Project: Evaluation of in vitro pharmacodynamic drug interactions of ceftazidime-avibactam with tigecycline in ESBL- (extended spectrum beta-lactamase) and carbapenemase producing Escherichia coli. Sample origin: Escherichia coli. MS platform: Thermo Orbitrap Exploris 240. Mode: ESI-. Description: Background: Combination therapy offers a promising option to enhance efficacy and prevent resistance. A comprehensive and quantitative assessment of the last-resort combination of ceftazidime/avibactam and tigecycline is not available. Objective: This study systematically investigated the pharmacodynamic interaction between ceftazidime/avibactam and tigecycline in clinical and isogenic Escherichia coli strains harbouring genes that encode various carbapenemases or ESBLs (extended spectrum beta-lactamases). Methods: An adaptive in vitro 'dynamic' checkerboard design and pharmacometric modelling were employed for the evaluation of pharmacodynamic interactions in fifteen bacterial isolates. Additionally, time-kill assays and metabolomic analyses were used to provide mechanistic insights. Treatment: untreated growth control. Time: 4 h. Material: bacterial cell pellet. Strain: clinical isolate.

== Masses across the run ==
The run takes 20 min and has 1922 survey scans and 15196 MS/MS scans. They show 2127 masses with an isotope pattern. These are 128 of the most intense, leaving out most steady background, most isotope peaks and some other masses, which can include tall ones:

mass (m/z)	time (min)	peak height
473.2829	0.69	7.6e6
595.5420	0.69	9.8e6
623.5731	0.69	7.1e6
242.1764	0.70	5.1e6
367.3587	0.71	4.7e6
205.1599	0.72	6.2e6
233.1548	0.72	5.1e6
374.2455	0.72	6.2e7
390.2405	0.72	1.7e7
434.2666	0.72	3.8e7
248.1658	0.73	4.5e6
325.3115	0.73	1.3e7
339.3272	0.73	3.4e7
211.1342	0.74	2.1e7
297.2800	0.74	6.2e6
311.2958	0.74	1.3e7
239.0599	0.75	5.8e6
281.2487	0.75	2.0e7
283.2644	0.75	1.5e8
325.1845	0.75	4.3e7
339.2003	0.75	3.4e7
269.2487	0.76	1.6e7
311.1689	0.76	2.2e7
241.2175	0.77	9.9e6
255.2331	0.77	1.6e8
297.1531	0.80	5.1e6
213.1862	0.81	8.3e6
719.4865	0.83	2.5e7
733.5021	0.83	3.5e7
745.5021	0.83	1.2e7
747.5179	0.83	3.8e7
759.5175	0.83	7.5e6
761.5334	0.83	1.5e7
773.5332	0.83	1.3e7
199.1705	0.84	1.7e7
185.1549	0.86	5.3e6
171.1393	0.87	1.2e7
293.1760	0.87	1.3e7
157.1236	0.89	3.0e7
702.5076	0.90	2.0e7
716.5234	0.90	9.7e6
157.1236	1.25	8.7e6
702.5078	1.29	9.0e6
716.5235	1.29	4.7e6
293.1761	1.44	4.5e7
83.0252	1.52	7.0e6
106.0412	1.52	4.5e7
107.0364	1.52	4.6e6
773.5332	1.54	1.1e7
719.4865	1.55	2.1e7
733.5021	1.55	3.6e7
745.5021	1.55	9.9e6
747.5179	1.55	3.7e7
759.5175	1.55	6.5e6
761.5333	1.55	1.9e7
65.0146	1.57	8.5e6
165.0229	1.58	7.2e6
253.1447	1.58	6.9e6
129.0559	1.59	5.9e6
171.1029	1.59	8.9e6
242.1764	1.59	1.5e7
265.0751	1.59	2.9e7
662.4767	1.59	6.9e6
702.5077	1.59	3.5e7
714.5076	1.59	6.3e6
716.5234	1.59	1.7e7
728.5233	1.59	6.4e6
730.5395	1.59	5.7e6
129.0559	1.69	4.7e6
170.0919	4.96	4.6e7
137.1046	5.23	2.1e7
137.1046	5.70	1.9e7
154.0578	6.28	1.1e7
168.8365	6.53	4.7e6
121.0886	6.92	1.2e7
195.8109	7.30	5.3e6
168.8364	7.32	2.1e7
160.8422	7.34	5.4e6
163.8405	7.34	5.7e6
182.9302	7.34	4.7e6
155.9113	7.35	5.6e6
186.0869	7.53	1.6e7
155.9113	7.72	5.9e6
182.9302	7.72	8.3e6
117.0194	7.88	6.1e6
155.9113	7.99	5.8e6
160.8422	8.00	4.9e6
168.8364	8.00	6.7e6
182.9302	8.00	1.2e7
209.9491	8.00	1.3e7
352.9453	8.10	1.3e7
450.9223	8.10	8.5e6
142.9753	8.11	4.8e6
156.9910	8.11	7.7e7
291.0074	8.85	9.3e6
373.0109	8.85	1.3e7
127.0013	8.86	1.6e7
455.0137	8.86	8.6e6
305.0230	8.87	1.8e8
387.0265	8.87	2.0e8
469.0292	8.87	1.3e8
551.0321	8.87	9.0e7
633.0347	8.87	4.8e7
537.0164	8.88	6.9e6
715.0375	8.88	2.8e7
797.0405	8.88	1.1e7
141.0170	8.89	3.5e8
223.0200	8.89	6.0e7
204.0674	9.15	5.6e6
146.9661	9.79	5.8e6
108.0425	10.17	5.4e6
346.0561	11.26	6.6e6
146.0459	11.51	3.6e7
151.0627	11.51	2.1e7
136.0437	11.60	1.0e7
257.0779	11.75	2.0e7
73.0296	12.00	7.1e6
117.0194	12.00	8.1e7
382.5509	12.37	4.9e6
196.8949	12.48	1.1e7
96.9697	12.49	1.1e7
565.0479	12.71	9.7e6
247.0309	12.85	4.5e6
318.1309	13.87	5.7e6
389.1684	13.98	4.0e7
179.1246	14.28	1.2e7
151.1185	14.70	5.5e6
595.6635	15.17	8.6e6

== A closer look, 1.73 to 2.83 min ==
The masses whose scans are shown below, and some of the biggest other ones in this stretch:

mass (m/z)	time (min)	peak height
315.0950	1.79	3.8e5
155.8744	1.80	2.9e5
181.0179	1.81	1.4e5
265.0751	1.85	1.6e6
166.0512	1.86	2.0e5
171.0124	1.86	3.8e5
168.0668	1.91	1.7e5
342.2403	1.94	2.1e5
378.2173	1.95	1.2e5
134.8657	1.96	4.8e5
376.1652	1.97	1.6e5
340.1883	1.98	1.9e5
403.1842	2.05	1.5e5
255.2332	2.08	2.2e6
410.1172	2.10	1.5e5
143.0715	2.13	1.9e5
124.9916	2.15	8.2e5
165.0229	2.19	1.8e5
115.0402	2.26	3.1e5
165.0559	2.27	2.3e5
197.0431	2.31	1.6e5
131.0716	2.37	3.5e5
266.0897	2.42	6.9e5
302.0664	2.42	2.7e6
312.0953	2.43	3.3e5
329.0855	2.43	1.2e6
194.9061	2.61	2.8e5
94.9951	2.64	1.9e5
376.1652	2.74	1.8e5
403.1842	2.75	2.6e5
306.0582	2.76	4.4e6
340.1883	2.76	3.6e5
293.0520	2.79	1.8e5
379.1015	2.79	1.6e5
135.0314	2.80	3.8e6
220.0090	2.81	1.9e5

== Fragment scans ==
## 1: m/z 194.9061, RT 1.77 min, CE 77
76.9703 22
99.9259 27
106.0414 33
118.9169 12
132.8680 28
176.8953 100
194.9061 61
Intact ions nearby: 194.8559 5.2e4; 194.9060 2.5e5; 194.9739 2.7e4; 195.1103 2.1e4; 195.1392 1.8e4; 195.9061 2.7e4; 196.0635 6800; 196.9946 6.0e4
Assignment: Likely inorganic or metal-containing ion.

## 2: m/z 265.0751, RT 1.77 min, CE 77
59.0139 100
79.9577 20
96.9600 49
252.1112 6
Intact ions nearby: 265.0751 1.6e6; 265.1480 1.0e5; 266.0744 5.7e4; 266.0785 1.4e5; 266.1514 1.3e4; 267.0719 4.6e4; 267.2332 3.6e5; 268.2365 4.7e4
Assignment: Ion formula probably C10H17O6S-. A better scan would help confirm this.
Annotated peaks:
59.0139: C2H3O2-
96.9600: HO4S-

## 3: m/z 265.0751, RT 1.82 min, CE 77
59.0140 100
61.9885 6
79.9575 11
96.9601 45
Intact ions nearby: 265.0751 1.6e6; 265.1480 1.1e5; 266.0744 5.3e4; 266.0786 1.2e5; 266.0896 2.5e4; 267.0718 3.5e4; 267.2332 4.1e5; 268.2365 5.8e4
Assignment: C10H17O6S-; most likely C10H18O6S as [M-H]-. No structure assigned. A better scan would help confirm this.
Annotated peaks:
59.0140: C2H3O2-
96.9601: HO4S-

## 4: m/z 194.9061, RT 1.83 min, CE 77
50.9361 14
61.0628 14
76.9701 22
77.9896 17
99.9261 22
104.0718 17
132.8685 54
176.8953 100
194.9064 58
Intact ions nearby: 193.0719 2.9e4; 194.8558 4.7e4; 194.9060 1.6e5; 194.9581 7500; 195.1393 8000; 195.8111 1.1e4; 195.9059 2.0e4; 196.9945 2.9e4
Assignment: Likely inorganic or metal-containing ion. A better scan would help confirm this.

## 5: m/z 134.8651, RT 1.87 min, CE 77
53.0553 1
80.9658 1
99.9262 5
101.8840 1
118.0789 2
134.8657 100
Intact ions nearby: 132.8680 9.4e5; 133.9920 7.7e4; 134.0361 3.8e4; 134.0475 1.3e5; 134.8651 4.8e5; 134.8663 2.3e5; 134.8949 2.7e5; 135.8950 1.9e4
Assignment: Likely inorganic or metal-containing ion. The spectrum may be mixed.

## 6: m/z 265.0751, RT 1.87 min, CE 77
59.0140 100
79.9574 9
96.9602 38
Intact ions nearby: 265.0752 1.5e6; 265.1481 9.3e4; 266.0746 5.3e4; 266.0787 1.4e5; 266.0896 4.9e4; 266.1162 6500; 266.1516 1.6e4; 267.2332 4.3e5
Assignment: C10H17O6S-; most likely C10H18O6S as [M-H]-. No structure assigned. A better scan would help confirm this.
Annotated peaks:
59.0140: C2H3O2-
96.9602: HO4S-

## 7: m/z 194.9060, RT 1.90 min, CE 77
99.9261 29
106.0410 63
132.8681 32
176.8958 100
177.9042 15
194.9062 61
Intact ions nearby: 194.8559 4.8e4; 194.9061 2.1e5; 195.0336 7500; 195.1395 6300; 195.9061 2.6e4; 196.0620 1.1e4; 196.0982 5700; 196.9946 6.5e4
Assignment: Likely inorganic or metal-containing ion.

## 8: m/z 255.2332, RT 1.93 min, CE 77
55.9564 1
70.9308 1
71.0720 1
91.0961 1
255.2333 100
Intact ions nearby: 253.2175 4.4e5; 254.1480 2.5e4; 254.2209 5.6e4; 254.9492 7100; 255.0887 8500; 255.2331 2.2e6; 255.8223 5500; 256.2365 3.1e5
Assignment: The ion is C16H31O2-. May be an in-source fragment.

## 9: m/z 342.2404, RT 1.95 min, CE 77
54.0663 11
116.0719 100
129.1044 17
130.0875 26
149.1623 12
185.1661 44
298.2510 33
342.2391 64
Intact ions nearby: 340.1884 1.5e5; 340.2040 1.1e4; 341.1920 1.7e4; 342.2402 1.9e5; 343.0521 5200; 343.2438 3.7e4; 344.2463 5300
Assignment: C17H32N3O4-; most likely C17H33N3O4 as [M-H]-. No structure assigned.
Annotated peaks:
116.0719: C5H10NO2-
129.1044: C6H13N2O-
130.0875: C6H12NO2-
185.1661: C10H21N2O-
298.2510: C16H32N3O2- (loss of CO2)
342.2391: precursor

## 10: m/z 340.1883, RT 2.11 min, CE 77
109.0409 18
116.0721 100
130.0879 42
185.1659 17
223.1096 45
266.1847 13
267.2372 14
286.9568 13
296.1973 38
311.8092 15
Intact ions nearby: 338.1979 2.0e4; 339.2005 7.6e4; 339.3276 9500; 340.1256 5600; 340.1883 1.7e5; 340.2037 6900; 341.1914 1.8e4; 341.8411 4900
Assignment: The ion is C16H26N3O5-.
Annotated peaks:
109.0409: C5H5N2O-
116.0721: C5H10NO2-
130.0879: C6H12NO2-
185.1659: C10H21N2O-
223.1096: C11H15N2O3-
296.1973: C15H26N3O3- (loss of CO2)

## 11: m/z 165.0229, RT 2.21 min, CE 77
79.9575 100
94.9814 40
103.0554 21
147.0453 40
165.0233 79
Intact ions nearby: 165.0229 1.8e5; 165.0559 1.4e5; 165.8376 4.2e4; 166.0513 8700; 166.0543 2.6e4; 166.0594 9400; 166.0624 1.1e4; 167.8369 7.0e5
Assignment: The ion is C5H9O4S-.
Annotated peaks:
94.9814: CH3O3S- (loss of C4H6O)
165.0233: precursor

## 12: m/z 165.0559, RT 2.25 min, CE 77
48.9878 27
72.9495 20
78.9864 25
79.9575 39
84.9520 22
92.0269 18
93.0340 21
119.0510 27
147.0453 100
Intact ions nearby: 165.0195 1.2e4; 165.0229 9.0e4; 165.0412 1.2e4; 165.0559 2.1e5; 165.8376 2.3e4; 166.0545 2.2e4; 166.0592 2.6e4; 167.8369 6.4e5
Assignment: The ion is C9H9O3-.
Annotated peaks:
92.0269: C6H4O-•
93.0340: C6H5O- (loss of C3H4O2)
119.0510: C8H7O- (loss of CH2O2)
147.0453: C9H7O2- (loss of H2O)

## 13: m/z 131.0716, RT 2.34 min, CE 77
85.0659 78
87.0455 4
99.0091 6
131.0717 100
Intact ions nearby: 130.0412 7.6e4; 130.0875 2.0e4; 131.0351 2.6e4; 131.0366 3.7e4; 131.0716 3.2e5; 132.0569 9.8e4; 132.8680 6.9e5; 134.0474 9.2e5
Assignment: The ion is C6H11O3-.
Annotated peaks:
85.0659: C5H9O- (loss of CH2O2)
87.0455: C4H7O2- (loss of C2H4O)
131.0717: precursor

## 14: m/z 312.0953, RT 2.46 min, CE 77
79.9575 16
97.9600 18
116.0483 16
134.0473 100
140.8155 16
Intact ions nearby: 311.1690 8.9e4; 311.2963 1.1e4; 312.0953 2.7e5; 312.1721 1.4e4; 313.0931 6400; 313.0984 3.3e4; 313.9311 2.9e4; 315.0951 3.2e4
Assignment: The ion is C11H14N5O6-.
Annotated peaks:
134.0473: C5H4N5-

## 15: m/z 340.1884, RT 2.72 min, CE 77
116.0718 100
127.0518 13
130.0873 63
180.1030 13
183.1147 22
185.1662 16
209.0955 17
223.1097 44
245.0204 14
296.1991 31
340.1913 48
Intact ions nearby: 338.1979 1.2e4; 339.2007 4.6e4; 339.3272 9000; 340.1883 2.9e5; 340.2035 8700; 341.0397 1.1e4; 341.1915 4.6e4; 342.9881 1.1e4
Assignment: C16H26N3O5-; most likely C16H27N3O5 as [M-H]-. No structure assigned.
Annotated peaks:
116.0718: C5H10NO2-
127.0518: C5H7N2O2-
130.0873: C6H12NO2-
180.1030: C10H14NO2-
183.1147: C9H15N2O2-
185.1662: C10H21N2O-
209.0955: C13H11N3-•
223.1097: C11H15N2O3-
296.1991: C15H26N3O3- (loss of CO2)
340.1913: precursor

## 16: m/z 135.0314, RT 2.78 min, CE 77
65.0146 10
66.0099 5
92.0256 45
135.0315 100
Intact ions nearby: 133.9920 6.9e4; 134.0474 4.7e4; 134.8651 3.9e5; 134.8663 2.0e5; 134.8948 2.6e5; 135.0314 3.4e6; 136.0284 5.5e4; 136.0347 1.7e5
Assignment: The ion is C5H3N4O-. Class: Imidazopyrimidines.
Annotated peaks:
65.0146: C3HN2- (loss of C2H2N2O)
92.0256: C4H2N3- (loss of HNCO)
135.0315: precursor

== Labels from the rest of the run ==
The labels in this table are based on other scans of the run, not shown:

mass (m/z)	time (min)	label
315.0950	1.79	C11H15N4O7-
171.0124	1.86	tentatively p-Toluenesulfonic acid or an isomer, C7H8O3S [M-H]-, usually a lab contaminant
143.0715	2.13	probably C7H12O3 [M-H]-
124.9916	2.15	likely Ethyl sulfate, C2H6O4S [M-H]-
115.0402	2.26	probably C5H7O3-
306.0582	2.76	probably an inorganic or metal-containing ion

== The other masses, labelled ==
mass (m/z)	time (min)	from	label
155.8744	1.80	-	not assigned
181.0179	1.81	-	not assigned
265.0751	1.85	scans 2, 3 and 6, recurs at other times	probably C10H18O6S [M-H]- (perhaps background, or a peak's tail)
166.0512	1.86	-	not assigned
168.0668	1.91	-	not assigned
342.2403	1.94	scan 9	probably C17H33N3O4 [M-H]-
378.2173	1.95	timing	probably [M+Cl]- of the molecule that gives 342.2403 (C17H33N3O4)
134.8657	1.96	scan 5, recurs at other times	probably an inorganic or metal-containing ion (perhaps background, or a peak's tail)
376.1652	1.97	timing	probably [M+Cl]- of the molecule that gives 340.1883 (C16H27N3O5)
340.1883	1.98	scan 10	C16H26N3O5-, which with 376.1652 and 403.1842 fits [M-H]- of C16H27N3O5
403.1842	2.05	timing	probably [M+NO3]- of the molecule that gives 340.1883 (C16H27N3O5)
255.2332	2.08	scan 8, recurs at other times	probably C16H31O2- (perhaps background, or a peak's tail)
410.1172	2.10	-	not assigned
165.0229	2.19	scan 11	C5H9O4S-
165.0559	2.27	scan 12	C9H9O3-
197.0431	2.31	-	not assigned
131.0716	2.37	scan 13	C6H11O3-
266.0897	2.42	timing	probably [M-H]- of the molecule that gives 312.0953 (C10H13N5O4)
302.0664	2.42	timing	probably [M+Cl]- of the molecule that gives 312.0953 (C10H13N5O4)
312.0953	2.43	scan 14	C11H14N5O6-, which with 266.0897, 302.0664 and 329.0855 fits [M+HCOO]- of C10H13N5O4
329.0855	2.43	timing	probably [M+NO3]- of the molecule that gives 312.0953 (C10H13N5O4)
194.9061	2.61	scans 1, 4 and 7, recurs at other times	probably an inorganic or metal-containing ion (perhaps background, or a peak's tail)
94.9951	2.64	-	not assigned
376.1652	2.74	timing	probably [M+Cl]- of the molecule that gives 340.1883 (C16H27N3O5)
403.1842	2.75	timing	probably [M+NO3]- of the molecule that gives 340.1883 (C16H27N3O5)
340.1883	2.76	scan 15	probably C16H27N3O5 [M-H]-
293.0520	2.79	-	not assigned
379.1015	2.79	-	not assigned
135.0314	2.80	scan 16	C5H3N4O-
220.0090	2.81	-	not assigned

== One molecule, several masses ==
- At 1.94 min, 2 masses probably come from one molecule, C17H33N3O4: 342.2403 [M-H]- and 378.2173 [M+Cl]-.
- At 1.98 min, 3 masses probably come from one molecule, C16H27N3O5: 340.1883 [M-H]-, 376.1652 [M+Cl]- and 403.1842 [M+NO3]-.
- At 2.43 min, 4 masses probably come from one molecule, C10H13N5O4: 312.0953 [M+HCOO]-, 266.0897 [M-H]-, 302.0664 [M+Cl]- and 329.0855 [M+NO3]-.
- At 2.76 min, 3 masses probably come from one molecule, C16H27N3O5: 340.1883 [M-H]-, 376.1652 [M+Cl]- and 403.1842 [M+NO3]-.